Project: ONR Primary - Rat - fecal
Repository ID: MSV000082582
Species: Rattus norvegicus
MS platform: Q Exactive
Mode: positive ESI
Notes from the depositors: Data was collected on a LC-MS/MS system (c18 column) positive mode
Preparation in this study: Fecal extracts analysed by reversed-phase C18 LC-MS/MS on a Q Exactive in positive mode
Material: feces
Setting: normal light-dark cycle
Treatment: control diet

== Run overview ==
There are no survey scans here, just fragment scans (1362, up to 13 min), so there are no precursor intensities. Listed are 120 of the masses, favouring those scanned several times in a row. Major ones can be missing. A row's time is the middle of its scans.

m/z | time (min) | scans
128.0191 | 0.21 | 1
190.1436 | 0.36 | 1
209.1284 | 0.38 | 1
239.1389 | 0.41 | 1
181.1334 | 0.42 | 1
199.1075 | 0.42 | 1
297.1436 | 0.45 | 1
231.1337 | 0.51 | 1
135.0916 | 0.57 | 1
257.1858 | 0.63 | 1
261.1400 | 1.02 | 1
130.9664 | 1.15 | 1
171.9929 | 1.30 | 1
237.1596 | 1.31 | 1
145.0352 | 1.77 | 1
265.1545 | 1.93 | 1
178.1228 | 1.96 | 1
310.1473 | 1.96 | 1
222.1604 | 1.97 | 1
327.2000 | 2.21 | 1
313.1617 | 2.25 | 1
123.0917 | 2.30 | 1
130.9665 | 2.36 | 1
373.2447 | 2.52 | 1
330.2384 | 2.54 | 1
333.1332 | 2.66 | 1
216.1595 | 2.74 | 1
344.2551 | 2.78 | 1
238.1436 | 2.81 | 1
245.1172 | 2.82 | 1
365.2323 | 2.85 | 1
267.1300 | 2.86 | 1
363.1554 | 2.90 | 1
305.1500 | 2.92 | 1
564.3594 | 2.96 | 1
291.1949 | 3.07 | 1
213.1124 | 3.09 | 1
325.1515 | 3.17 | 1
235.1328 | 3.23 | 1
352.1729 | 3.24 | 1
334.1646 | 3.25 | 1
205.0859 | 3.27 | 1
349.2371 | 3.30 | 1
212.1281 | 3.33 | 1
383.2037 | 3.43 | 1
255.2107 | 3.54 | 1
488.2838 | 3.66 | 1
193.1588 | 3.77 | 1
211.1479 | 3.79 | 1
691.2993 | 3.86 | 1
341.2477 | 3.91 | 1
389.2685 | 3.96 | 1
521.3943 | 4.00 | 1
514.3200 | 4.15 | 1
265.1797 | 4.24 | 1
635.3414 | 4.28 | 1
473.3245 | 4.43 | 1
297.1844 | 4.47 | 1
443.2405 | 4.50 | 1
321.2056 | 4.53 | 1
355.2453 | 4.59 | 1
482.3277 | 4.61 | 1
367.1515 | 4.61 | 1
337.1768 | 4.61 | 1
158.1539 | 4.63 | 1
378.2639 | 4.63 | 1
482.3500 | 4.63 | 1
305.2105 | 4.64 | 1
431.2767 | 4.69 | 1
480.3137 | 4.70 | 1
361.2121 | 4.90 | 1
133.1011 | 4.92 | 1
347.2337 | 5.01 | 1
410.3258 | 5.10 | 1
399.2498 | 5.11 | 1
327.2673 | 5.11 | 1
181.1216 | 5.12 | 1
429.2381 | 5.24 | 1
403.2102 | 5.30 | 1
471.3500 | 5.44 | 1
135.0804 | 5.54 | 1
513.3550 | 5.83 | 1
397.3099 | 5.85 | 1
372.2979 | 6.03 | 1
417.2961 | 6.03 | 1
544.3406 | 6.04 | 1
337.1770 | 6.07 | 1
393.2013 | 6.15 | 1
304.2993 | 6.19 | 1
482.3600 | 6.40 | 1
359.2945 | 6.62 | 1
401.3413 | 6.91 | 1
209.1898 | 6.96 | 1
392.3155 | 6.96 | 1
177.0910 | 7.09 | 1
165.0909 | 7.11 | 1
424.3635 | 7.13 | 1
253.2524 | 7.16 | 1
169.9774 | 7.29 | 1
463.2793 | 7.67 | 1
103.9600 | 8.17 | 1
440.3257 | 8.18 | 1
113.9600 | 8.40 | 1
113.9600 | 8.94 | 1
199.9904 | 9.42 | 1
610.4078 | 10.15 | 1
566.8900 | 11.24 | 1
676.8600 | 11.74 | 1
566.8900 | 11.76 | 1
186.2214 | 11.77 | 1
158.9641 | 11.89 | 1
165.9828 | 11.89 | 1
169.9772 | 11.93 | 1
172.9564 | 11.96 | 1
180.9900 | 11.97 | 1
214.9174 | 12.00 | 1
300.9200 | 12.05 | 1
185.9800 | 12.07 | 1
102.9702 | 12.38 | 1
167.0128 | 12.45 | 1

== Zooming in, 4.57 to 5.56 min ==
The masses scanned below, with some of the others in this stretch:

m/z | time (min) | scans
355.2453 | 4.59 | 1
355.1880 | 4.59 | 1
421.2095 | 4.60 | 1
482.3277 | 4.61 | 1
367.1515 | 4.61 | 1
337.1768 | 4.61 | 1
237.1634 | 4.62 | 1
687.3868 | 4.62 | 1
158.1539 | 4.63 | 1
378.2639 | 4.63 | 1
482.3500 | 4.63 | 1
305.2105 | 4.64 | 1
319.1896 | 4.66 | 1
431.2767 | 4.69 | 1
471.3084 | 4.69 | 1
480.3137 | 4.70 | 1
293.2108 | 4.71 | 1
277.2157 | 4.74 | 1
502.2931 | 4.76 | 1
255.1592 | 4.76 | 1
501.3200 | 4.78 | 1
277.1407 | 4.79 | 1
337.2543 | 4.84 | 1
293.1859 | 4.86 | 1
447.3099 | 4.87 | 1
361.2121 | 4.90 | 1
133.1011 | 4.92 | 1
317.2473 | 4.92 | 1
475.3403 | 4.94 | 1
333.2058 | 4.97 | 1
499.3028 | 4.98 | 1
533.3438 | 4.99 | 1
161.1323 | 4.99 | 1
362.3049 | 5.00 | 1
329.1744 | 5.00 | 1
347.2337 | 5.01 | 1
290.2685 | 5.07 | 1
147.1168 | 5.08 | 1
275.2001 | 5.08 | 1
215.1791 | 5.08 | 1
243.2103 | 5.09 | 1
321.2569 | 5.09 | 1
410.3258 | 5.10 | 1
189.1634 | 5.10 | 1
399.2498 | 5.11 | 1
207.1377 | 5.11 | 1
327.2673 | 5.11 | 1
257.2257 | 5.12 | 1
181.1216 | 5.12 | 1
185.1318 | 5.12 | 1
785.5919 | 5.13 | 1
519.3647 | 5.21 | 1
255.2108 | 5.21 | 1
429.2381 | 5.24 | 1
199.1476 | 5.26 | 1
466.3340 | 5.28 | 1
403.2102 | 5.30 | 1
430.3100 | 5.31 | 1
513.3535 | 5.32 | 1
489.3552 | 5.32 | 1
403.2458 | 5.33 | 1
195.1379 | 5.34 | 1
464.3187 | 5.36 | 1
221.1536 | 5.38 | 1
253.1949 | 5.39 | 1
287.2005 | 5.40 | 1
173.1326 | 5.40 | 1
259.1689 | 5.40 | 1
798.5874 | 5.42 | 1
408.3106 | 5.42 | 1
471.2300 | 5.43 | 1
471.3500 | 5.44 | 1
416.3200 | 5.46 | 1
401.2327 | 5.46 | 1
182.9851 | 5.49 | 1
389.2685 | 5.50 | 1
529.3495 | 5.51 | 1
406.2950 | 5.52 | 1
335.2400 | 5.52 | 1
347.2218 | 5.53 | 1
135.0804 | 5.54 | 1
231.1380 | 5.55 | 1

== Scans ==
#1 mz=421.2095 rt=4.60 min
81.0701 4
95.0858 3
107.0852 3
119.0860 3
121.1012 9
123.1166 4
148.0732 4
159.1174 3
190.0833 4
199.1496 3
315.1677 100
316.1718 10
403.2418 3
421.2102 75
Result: Ion C23H30N2NaO4+, likely [M+Na]+ of C23H30N2O4; structure open.
Fragment ions:
121.1012: C9H13+
148.0732: C7H11NNaO+
315.1677: C16H24N2NaO3+
421.2102: C23H30N2NaO4+ (precursor)

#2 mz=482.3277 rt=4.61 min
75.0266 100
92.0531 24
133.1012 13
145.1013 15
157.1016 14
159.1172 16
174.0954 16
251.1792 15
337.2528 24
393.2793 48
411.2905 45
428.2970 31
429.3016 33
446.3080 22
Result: Ion formula probably C27H48NO4S+.
Candidates for C27H47NO4S [M+H]+, with the chance of each:
CSCCNC(=O)CCC(C)C1CCC2C3C(O)C(O)C4CC(O)CCC4(C)C3CCC12C 23%
CSCCNC(=O)CCC(C)C1CCC2C3C(O)CC4CC(O)CCC4(C)C3CC(O)C12C 23%
something else 54%
Fragment ions:
75.0266: C3H7S+
92.0531: C3H10NS+
133.1012: C10H13+
145.1013: C11H13+
157.1016: C12H13+
159.1172: C12H15+
174.0954: C8H16NOS+
251.1792: C19H23+
337.2528: C24H33O+
446.3080: C27H44NO2S+ (loss of 2 H2O)

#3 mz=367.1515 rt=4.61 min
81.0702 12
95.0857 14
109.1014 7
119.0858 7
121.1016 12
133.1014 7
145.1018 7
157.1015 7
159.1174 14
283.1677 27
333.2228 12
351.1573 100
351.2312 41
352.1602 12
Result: Ion formula probably C20H24NaO5+. Another ion of the same compound would help confirm this.

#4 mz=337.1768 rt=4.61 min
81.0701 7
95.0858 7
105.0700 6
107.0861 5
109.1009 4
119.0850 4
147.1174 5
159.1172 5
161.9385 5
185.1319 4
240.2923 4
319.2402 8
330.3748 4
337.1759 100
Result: Ion formula probably C20H26NaO3+. This scan alone may not settle the call.
Candidates for C20H26O3 [M+Na]+, with the chance of each:
Estradiol acetate, CC(=O)Oc1ccc2c(c1)CCC1C2CCC2(C)C(O)CCC12 12%
something else 88%
Fragment ions:
81.0701: C6H9+
95.0858: C7H11+
105.0700: C8H9+
107.0861: C8H11+
109.1009: C8H13+
119.0850: C9H11+
147.1174: C11H15+
159.1172: C12H15+
185.1319: C14H17+
337.1759: C20H26NaO3+ (precursor)

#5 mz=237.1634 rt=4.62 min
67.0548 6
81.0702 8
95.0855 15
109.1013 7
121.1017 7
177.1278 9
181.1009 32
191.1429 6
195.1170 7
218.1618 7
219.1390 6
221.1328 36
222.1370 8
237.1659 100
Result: Mass differences fit C3H6 to 195.1170, C4H8 to 181.1009. Tentative formulas, best first: C18H21+, score 0.75. If C18H21+: assigned ions: 221.1328 C17H17+, 195.1170 C15H15+, 181.1009 C14H13+, 121.1017 C9H13+, 109.1013 C8H13+, 95.0855 C7H11+, 81.0702 C6H9+, 67.0548 C5H7+. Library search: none.

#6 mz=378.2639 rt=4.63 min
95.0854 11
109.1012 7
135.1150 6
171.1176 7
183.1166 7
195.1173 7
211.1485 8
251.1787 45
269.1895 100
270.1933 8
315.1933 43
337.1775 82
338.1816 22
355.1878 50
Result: Ion C22H36NO4+, likely [M+NH4]+ of C22H32O4; structure open.

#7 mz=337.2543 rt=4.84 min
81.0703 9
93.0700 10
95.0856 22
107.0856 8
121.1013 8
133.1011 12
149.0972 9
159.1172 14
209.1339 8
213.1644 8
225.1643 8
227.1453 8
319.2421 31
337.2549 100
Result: Low-mass fragments fit 159.1172 C12H15+, 133.1011 C10H13+, 121.1013 C9H13+, 107.0856 C8H11+, 95.0856 C7H11+, 93.0700 C7H9+, 81.0703 C6H9+. No formula scored well. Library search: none.

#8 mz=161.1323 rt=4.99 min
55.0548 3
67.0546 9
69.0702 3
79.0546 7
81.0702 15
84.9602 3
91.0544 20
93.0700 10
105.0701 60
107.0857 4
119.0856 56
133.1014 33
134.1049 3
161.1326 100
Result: The ion is C12H17+.
Fragment ions:
55.0548: C4H7+
67.0546: C5H7+ (loss of C7H10)
69.0702: C5H9+ (loss of C7H8)
79.0546: C6H7+ (loss of C6H10)
81.0702: C6H9+ (loss of C6H8)
91.0544: C7H7+ (loss of C5H10)
93.0700: C7H9+ (loss of C5H8)
105.0701: C8H9+ (loss of C4H8)
107.0857: C8H11+ (loss of C4H6)
119.0856: C9H11+ (loss of C3H6)
133.1014: C10H13+ (loss of C2H4)
161.1326: C12H17+ (precursor)

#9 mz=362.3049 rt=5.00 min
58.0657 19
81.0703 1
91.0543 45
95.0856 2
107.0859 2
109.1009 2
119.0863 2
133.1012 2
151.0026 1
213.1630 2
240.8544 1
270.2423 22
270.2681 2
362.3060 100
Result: The ion is C23H40NO2+. Likely class: Benzene and substituted derivatives.
Fragment ions:
58.0657: C3H8N+
91.0543: C7H7+
95.0856: C7H11+
107.0859: C8H11+
270.2423: C16H32NO2+ (loss of C7H8)
362.3060: C23H40NO2+ (precursor)

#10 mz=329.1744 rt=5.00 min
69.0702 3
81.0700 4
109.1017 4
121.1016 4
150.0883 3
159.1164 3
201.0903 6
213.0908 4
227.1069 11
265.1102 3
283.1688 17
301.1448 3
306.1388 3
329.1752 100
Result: The ion is C20H25O4+.
Candidates for C20H24O4 [M+H]+, with the chance of each:
CC1OC(=O)c2cc3c(cc21)CCC1C(C)(C(=O)O)CCCC31C 13%
CC1(C(=O)O)CCCC2(C)C3=C(CCC12)C(=O)c1occc1CC3 7%
CC1C(=O)OC2OC(=O)c3ccc(C4(C)CCCC(C)(C)C4)c1c32 6%
CC1COc2c1cc1c(c2O)C23CCCC(C)(C)C2CC1OC3=O 6%
something else 68%
Fragment ions:
69.0702: C5H9+
81.0700: C6H9+
109.1017: C8H13+
121.1016: C9H13+
159.1164: C12H15+
201.0903: C13H13O2+
213.0908: C14H13O2+
227.1069: C15H15O2+
283.1688: C19H23O2+ (loss of CH2O2)
301.1448: C18H21O4+ (loss of C2H4)
329.1752: C20H25O4+ (precursor)

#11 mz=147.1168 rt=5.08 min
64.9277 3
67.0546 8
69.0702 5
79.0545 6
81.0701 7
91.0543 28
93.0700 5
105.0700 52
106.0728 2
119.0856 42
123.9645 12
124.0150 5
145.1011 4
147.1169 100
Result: The ion is C11H15+.
Fragment ions:
67.0546: C5H7+ (loss of C6H8)
69.0702: C5H9+ (loss of C6H6)
79.0545: C6H7+ (loss of C5H8)
81.0701: C6H9+ (loss of C5H6)
91.0543: C7H7+ (loss of C4H8)
93.0700: C7H9+ (loss of C4H6)
105.0700: C8H9+ (loss of C3H6)
119.0856: C9H11+ (loss of C2H4)
147.1169: C11H15+ (precursor)

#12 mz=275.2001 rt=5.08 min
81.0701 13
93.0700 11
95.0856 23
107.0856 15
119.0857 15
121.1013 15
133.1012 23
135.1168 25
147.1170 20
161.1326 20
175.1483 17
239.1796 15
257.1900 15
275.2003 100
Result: The ion is C18H27O2+.
Fragment ions:
81.0701: C6H9+
93.0700: C7H9+
95.0856: C7H11+
107.0856: C8H11+
119.0857: C9H11+
121.1013: C9H13+
133.1012: C10H13+
135.1168: C10H15+
147.1170: C11H15+
161.1326: C12H17+
175.1483: C13H19+
239.1796: C18H23+ (loss of 2 H2O)
257.1900: C18H25O+ (loss of H2O)
275.2003: C18H27O2+ (precursor)

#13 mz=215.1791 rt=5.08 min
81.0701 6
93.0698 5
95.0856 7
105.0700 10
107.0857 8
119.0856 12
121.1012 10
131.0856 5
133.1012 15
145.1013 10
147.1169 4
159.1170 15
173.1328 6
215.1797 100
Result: The ion is C16H23+. Possibly formed in the source.
Fragment ions:
81.0701: C6H9+
93.0698: C7H9+
95.0856: C7H11+
105.0700: C8H9+
107.0857: C8H11+
119.0856: C9H11+ (loss of C7H12)
121.1012: C9H13+ (loss of C7H10)
131.0856: C10H11+ (loss of C6H12)
133.1012: C10H13+ (loss of C6H10)
145.1013: C11H13+ (loss of C5H10)
147.1169: C11H15+ (loss of C5H8)
159.1170: C12H15+ (loss of C4H8)
173.1328: C13H17+ (loss of C3H6)
215.1797: C16H23+ (precursor)

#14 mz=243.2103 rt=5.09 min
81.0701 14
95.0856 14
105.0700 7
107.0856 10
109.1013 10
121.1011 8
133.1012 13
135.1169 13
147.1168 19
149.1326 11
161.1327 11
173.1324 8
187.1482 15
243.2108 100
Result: The ion is C18H27+.
Fragment ions:
81.0701: C6H9+
95.0856: C7H11+
105.0700: C8H9+
107.0856: C8H11+
109.1013: C8H13+
121.1011: C9H13+
133.1012: C10H13+
135.1169: C10H15+
147.1168: C11H15+ (loss of C7H12)
149.1326: C11H17+ (loss of C7H10)
161.1327: C12H17+ (loss of C6H10)
173.1324: C13H17+ (loss of C5H10)
187.1482: C14H19+ (loss of C4H8)
243.2108: C18H27+ (precursor)

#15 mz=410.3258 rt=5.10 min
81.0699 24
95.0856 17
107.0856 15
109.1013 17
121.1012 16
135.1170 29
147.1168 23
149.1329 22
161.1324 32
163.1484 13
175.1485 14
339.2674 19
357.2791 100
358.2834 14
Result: [M+NH4]+ of C24H40O4. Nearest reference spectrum ChenoDeoxyCholic acid, CC(CCC(=O)O)C1CCC2C3C(O)CC4CC(O)CCC4(C)C3CCC12C; the fit is partial, so an isomer is as likely. Could also be Deoxycholic acid (CC(CCC(=O)O)C1CCC2C3CCC4CC(O)CCC4(C)C3CC(O)C12C).
Fragment ions:
81.0699: C6H9+
95.0856: C7H11+
107.0856: C8H11+
109.1013: C8H13+
121.1012: C9H13+
135.1170: C10H15+
147.1168: C11H15+
149.1329: C11H17+
161.1324: C12H17+
163.1484: C12H19+
175.1485: C13H19+
339.2674: C24H35O+
357.2791: C24H37O2+ (loss of 2 H2O + NH3)

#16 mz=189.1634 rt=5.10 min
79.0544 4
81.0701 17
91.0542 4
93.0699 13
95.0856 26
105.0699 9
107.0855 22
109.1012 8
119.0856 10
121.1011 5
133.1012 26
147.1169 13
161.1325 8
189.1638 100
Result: The ion is C14H21+.
Fragment ions:
79.0544: C6H7+
81.0701: C6H9+
91.0542: C7H7+ (loss of C7H14)
93.0699: C7H9+ (loss of C7H12)
95.0856: C7H11+ (loss of C7H10)
105.0699: C8H9+ (loss of C6H12)
107.0855: C8H11+ (loss of C6H10)
109.1012: C8H13+ (loss of C6H8)
119.0856: C9H11+ (loss of C5H10)
121.1011: C9H13+ (loss of C5H8)
133.1012: C10H13+ (loss of C4H8)
147.1169: C11H15+ (loss of C3H6)
161.1325: C12H17+ (loss of C2H4)
189.1638: C14H21+ (precursor)

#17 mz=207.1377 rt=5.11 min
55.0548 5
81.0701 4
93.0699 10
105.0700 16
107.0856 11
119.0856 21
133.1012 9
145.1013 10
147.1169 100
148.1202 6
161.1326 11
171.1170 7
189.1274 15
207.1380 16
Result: The ion is C13H19O2+.
Fragment ions:
55.0548: C4H7+
81.0701: C6H9+
93.0699: C7H9+
105.0700: C8H9+
107.0856: C8H11+
119.0856: C9H11+ (loss of C4H8O2)
133.1012: C10H13+ (loss of C3H6O2)
145.1013: C11H13+ (loss of C2H6O2)
147.1169: C11H15+ (loss of C2H4O2)
161.1326: C12H17+ (loss of CH2O2)
171.1170: C13H15+ (loss of 2 H2O)
189.1274: C13H17O+ (loss of H2O)
207.1380: C13H19O2+ (precursor)

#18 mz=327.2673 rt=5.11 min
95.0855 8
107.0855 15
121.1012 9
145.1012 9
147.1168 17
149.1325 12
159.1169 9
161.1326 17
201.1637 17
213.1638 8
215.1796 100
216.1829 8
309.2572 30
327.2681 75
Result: The ion is C23H35O+.
Candidates for C23H34O [M+H]+, with the chance of each:
C=C1C=CCC23CCC4C(CCC5CC(O)CCC54C)C2CCC13 7%
C#CC(C)C1CCC2C3CC=C4CC(O)CCC4(C)C3CCC12C 6%
CC1CC(O)CC2CCC3=C4CCC5CCCCC5C4=CCC3C12 3%
something else 84%
Fragment ions:
95.0855: C7H11+
107.0855: C8H11+
121.1012: C9H13+
145.1012: C11H13+
147.1168: C11H15+
149.1325: C11H17+
159.1169: C12H15+
161.1326: C12H17+
201.1637: C15H21+
213.1638: C16H21+
215.1796: C16H23+
309.2572: C23H33+ (loss of H2O)
327.2681: C23H35O+ (precursor)

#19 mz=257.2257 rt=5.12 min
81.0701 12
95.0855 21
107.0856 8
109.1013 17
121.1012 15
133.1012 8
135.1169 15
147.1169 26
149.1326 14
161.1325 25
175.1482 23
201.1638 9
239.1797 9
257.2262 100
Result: The ion is C19H29+.
Candidates, with the chance of each:
Androstane-3,17-diol, CC12CCC3C(CCC4CC(O)CCC43C)C1CCC2O as [M+H-2H2O]+ 8%
CC12CCCC1C1CC=C3CC(O)CCC3(C)C1CC2 as [M+H-H2O]+ 8%
CC12CCCC=C1CCC1C2CCC2(C)C(O)CCC12 as [M+H-H2O]+ 8%
something else 76%
Fragment ions:
81.0701: C6H9+
95.0855: C7H11+
107.0856: C8H11+
109.1013: C8H13+
121.1012: C9H13+
133.1012: C10H13+
135.1169: C10H15+
147.1169: C11H15+
149.1326: C11H17+
161.1325: C12H17+ (loss of C7H12)
175.1482: C13H19+ (loss of C6H10)
201.1638: C15H21+ (loss of C4H8)
257.2262: C19H29+ (precursor)

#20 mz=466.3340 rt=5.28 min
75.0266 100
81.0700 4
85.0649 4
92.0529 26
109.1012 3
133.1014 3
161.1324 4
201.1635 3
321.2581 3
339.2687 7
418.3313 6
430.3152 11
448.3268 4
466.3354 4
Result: [M+H]+ of C27H47NO3S; a weak lead is CSCCNC(=O)CCC(C)C1CCC2C3CCC4CC(O)CCC4(C)C3CC(O)C12C or something close to it.
Candidates for C27H47NO3S [M+H]+, with the chance of each:
CSCCNC(=O)CCC(C)C1CCC2C3CCC4CC(O)CCC4(C)C3CC(O)C12C 25%
CSCCNC(=O)CCC(C)C1CCC2C3C(O)CC4CC(O)CCC4(C)C3CCC12C 19%
something else 56%
Fragment ions:
75.0266: C3H7S+
92.0529: C3H10NS+
161.1324: C12H17+
339.2687: C24H35O+
418.3313: C26H44NO3+ (loss of CH4S)
430.3152: C27H44NOS+ (loss of 2 H2O)
466.3354: C27H48NO3S+ (precursor)

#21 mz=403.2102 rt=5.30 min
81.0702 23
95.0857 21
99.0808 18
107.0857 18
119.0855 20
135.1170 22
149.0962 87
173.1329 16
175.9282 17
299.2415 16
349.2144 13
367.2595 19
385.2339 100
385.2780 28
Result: Low-mass fragments fit 173.1329 C13H17+, 149.0962 C10H13O+, 135.1170 C10H15+, 119.0855 C9H11+, 107.0857 C8H11+, 99.0808 C6H11O+, 95.0857 C7H11+, 81.0702 C6H9+. No formula scored well. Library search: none.

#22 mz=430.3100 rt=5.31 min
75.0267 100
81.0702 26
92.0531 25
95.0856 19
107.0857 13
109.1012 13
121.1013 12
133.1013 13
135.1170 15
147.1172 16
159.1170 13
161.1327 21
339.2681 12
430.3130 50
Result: Low-mass fragments fit 161.1327 C12H17+, 159.1170 C12H15+, 147.1172 C11H15+, 135.1170 C10H15+, 133.1013 C10H13+, 121.1013 C9H13+, 109.1012 C8H13+, 107.0857 C8H11+, 95.0856 C7H11+, 81.0702 C6H9+. Tentative formulas, best first: C22H44N3O3S+, score 0.27. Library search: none.

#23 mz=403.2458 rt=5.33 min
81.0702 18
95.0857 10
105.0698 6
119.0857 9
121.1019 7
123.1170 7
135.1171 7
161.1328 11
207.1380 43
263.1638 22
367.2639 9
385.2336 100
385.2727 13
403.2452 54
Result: The ion is C22H36NaO5+. This scan alone may not settle the call.

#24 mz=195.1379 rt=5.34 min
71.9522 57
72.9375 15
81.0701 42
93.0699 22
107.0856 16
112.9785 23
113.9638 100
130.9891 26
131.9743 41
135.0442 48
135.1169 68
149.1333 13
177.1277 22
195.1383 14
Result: Ion C12H19O2+, likely [M+H]+ of C12H18O2; structure open.

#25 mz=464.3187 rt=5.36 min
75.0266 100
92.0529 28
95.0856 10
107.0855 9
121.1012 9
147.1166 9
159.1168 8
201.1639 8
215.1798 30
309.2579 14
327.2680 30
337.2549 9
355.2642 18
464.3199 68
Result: Ion C27H46NO3S+, likely [M+H]+ of C27H45NO3S; structure open.
Candidates for C27H45NO3S [M+H]+, with the chance of each:
CSCCNC(=O)CCC(C)C1CCC2C3CCC4CC(O)CCC4(C)C3CC(=O)C12C (in silico) 12%
something else 88%
Fragment ions:
75.0266: C3H7S+
92.0529: C3H10NS+
95.0856: C7H11+
107.0855: C8H11+
121.1012: C9H13+
147.1166: C11H15+
159.1168: C12H15+
201.1639: C15H21+
215.1798: C16H23+
309.2579: C23H33+
327.2680: C23H35O+
355.2642: C24H35O2+
464.3199: C27H46NO3S+ (precursor)

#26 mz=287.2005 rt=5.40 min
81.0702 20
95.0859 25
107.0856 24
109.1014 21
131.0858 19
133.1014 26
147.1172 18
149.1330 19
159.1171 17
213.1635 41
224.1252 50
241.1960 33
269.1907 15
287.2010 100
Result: The ion is C19H27O2+.
Fragment ions:
81.0702: C6H9+
95.0859: C7H11+
107.0856: C8H11+
109.1014: C8H13+
131.0858: C10H11+
133.1014: C10H13+
147.1172: C11H15+
149.1330: C11H17+
159.1171: C12H15+
213.1635: C16H21+ (loss of C3H6O2)
241.1960: C18H25+ (loss of CH2O2)
269.1907: C19H25O+ (loss of H2O)
287.2010: C19H27O2+ (precursor)

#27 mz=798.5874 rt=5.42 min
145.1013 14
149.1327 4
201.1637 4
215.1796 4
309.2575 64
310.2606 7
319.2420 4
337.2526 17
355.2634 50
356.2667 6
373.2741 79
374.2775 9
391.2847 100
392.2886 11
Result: Likely 12-Ketolithocholic acid, CC(CCC(=O)O)C1CCC2C3CCC4CC(O)CCC4(C)C3CC(=O)C12C or a close isomer (C24H38O4, [2M+NH4]+). Likely class: Steroids and steroid derivatives. Another ion of the same compound would help confirm this.
Fragment ions:
145.1013: C11H13+
149.1327: C11H17+
215.1796: C16H23+
309.2575: C23H33+
319.2420: C24H31+
337.2526: C24H33O+
355.2634: C24H35O2+
373.2741: C24H37O3+
391.2847: C24H39O4+

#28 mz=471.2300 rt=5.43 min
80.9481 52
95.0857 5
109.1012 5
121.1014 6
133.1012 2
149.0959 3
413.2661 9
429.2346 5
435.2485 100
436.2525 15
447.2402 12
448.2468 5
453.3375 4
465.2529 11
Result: Low-mass fragments fit 121.1014 C9H13+, 109.1012 C8H13+, 95.0857 C7H11+. No formula scored well. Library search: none.

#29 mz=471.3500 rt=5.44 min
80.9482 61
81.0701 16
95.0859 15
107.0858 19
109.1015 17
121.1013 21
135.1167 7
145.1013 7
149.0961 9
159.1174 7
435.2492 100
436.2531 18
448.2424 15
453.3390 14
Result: Mass differences fit H2O to 453.3390. Low-mass fragments fit 159.1174 C12H15+, 149.0961 C10H13O+, 145.1013 C11H13+, 135.1167 C10H15+, 121.1013 C9H13+, 109.1015 C8H13+, 107.0858 C8H11+, 95.0859 C7H11+, 81.0701 C6H9+. No formula scored well. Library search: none.

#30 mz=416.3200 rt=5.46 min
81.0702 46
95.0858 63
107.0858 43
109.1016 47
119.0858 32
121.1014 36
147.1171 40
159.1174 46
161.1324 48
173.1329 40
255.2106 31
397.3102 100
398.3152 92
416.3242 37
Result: Low-mass fragments fit 173.1329 C13H17+, 161.1324 C12H17+, 159.1174 C12H15+, 147.1171 C11H15+, 121.1014 C9H13+, 119.0858 C9H11+, 109.1016 C8H13+, 107.0858 C8H11+, 95.0858 C7H11+, 81.0702 C6H9+. No formula scored well. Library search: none.

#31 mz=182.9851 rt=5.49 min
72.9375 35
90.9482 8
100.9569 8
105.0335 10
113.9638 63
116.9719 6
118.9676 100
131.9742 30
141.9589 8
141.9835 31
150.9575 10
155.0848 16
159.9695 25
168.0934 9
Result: Reads as inorganic or metal-containing ion.

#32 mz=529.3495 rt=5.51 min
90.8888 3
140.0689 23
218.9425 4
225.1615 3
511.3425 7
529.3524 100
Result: Ion formula probably C30H50NaO6+.

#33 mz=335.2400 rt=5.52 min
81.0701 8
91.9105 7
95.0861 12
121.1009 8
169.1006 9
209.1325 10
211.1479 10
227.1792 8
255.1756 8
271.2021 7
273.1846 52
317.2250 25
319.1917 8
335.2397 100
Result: Low-mass fragments fit 121.1009 C9H13+, 95.0861 C7H11+, 81.0701 C6H9+. No formula scored well. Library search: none.

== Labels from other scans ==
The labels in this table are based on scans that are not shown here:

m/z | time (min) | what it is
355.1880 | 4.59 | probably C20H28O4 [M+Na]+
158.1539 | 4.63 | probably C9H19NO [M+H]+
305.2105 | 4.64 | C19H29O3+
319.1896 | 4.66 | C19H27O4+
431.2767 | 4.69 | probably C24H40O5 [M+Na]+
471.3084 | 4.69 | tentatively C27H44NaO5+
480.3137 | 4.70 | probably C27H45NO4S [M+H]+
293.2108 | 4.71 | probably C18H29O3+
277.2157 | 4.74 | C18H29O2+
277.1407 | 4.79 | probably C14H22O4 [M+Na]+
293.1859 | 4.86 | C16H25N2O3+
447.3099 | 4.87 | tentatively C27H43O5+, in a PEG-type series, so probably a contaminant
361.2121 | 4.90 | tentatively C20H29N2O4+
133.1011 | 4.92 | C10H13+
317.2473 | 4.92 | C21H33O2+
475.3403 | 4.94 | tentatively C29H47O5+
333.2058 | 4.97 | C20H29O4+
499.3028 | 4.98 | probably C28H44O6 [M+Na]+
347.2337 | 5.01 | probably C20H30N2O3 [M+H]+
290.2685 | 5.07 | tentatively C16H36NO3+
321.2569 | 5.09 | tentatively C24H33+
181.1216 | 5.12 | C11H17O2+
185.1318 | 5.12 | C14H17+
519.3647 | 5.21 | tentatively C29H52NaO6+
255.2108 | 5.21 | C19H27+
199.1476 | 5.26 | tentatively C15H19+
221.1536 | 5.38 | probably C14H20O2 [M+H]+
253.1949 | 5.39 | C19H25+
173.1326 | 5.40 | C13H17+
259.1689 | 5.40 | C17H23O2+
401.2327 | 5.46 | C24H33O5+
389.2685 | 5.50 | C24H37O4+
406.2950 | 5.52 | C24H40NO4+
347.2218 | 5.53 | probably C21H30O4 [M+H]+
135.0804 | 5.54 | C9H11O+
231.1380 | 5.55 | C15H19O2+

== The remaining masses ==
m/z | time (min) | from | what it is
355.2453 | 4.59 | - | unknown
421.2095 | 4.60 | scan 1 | probably C23H30N2O4 [M+Na]+
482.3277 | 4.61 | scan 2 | tentatively C27H48NO4S+
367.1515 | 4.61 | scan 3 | tentatively C20H24NaO5+
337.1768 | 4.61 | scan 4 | tentatively C20H26NaO3+
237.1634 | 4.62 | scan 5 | unknown
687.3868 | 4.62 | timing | probably [2M+Na]+ of the molecule that gives 355.1880 (C20H28O4)
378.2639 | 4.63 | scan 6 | probably C22H32O4 [M+NH4]+
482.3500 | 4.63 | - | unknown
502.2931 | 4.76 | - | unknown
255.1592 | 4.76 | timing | probably [M+H]+ of the molecule that gives 277.1407 (C14H22O4)
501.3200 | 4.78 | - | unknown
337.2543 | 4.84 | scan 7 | unknown
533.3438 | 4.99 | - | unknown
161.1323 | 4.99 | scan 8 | C12H17+
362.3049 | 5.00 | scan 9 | C23H40NO2+
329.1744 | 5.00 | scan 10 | C20H25O4+
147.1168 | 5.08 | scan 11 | C11H15+
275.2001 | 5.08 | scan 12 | C18H27O2+
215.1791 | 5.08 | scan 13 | C16H23+
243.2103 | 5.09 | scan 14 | C18H27+
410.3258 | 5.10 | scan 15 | tentatively ChenoDeoxyCholic acid or an isomer, C24H40O4 [M+NH4]+
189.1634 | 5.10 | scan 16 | C14H21+
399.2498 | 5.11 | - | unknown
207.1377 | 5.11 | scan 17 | C13H19O2+
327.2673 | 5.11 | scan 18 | C23H35O+
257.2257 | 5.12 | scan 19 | C19H29+
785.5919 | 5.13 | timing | probably [2M+H]+ of the molecule that gives 410.3258 (tentatively ChenoDeoxyCholic acid or an isomer)
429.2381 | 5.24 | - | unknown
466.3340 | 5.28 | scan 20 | tentatively CSCCNC(=O)CCC(C)C1CCC2C3CCC4CC(O)CCC4(C)C3CC(O)C12C or an isomer, C27H47NO3S [M+H]+
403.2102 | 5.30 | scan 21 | unknown
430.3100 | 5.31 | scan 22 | unknown
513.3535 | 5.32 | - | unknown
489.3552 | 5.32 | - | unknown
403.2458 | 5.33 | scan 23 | probably C22H36NaO5+
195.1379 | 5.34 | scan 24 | probably C12H18O2 [M+H]+
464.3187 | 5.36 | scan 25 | probably C27H45NO3S [M+H]+
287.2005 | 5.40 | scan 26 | C19H27O2+
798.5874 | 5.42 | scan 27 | likely 12-Ketolithocholic acid or an isomer, C24H38O4 [2M+NH4]+
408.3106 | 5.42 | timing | probably [M+NH4]+ of the molecule that gives 798.5874 (likely 12-Ketolithocholic acid or an isomer)
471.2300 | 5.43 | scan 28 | unknown
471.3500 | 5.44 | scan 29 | unknown
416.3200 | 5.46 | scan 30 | unknown
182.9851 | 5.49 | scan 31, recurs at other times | probably an inorganic or metal-containing ion (perhaps background, or a peak's tail)
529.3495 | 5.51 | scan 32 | tentatively C30H50NaO6+
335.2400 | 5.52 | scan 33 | unknown

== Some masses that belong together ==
- At 4.59 min, 2 masses probably come from one molecule, C20H28O4: 355.1880 [M+Na]+ and 687.3868 [2M+Na]+.
- At 4.79 min, 2 masses probably come from one molecule, C14H22O4: 277.1407 [M+Na]+ and 255.1592 [M+H]+.
- At 5.10 min, 2 masses probably come from one molecule, tentatively ChenoDeoxyCholic acid or an isomer (C24H40O4): 410.3258 [M+NH4]+ and 785.5919 [2M+H]+.
- At 5.42 min, 2 masses probably come from one molecule, likely 12-Ketolithocholic acid or an isomer (C24H38O4): 798.5874 [2M+NH4]+ and 408.3106 [M+NH4]+.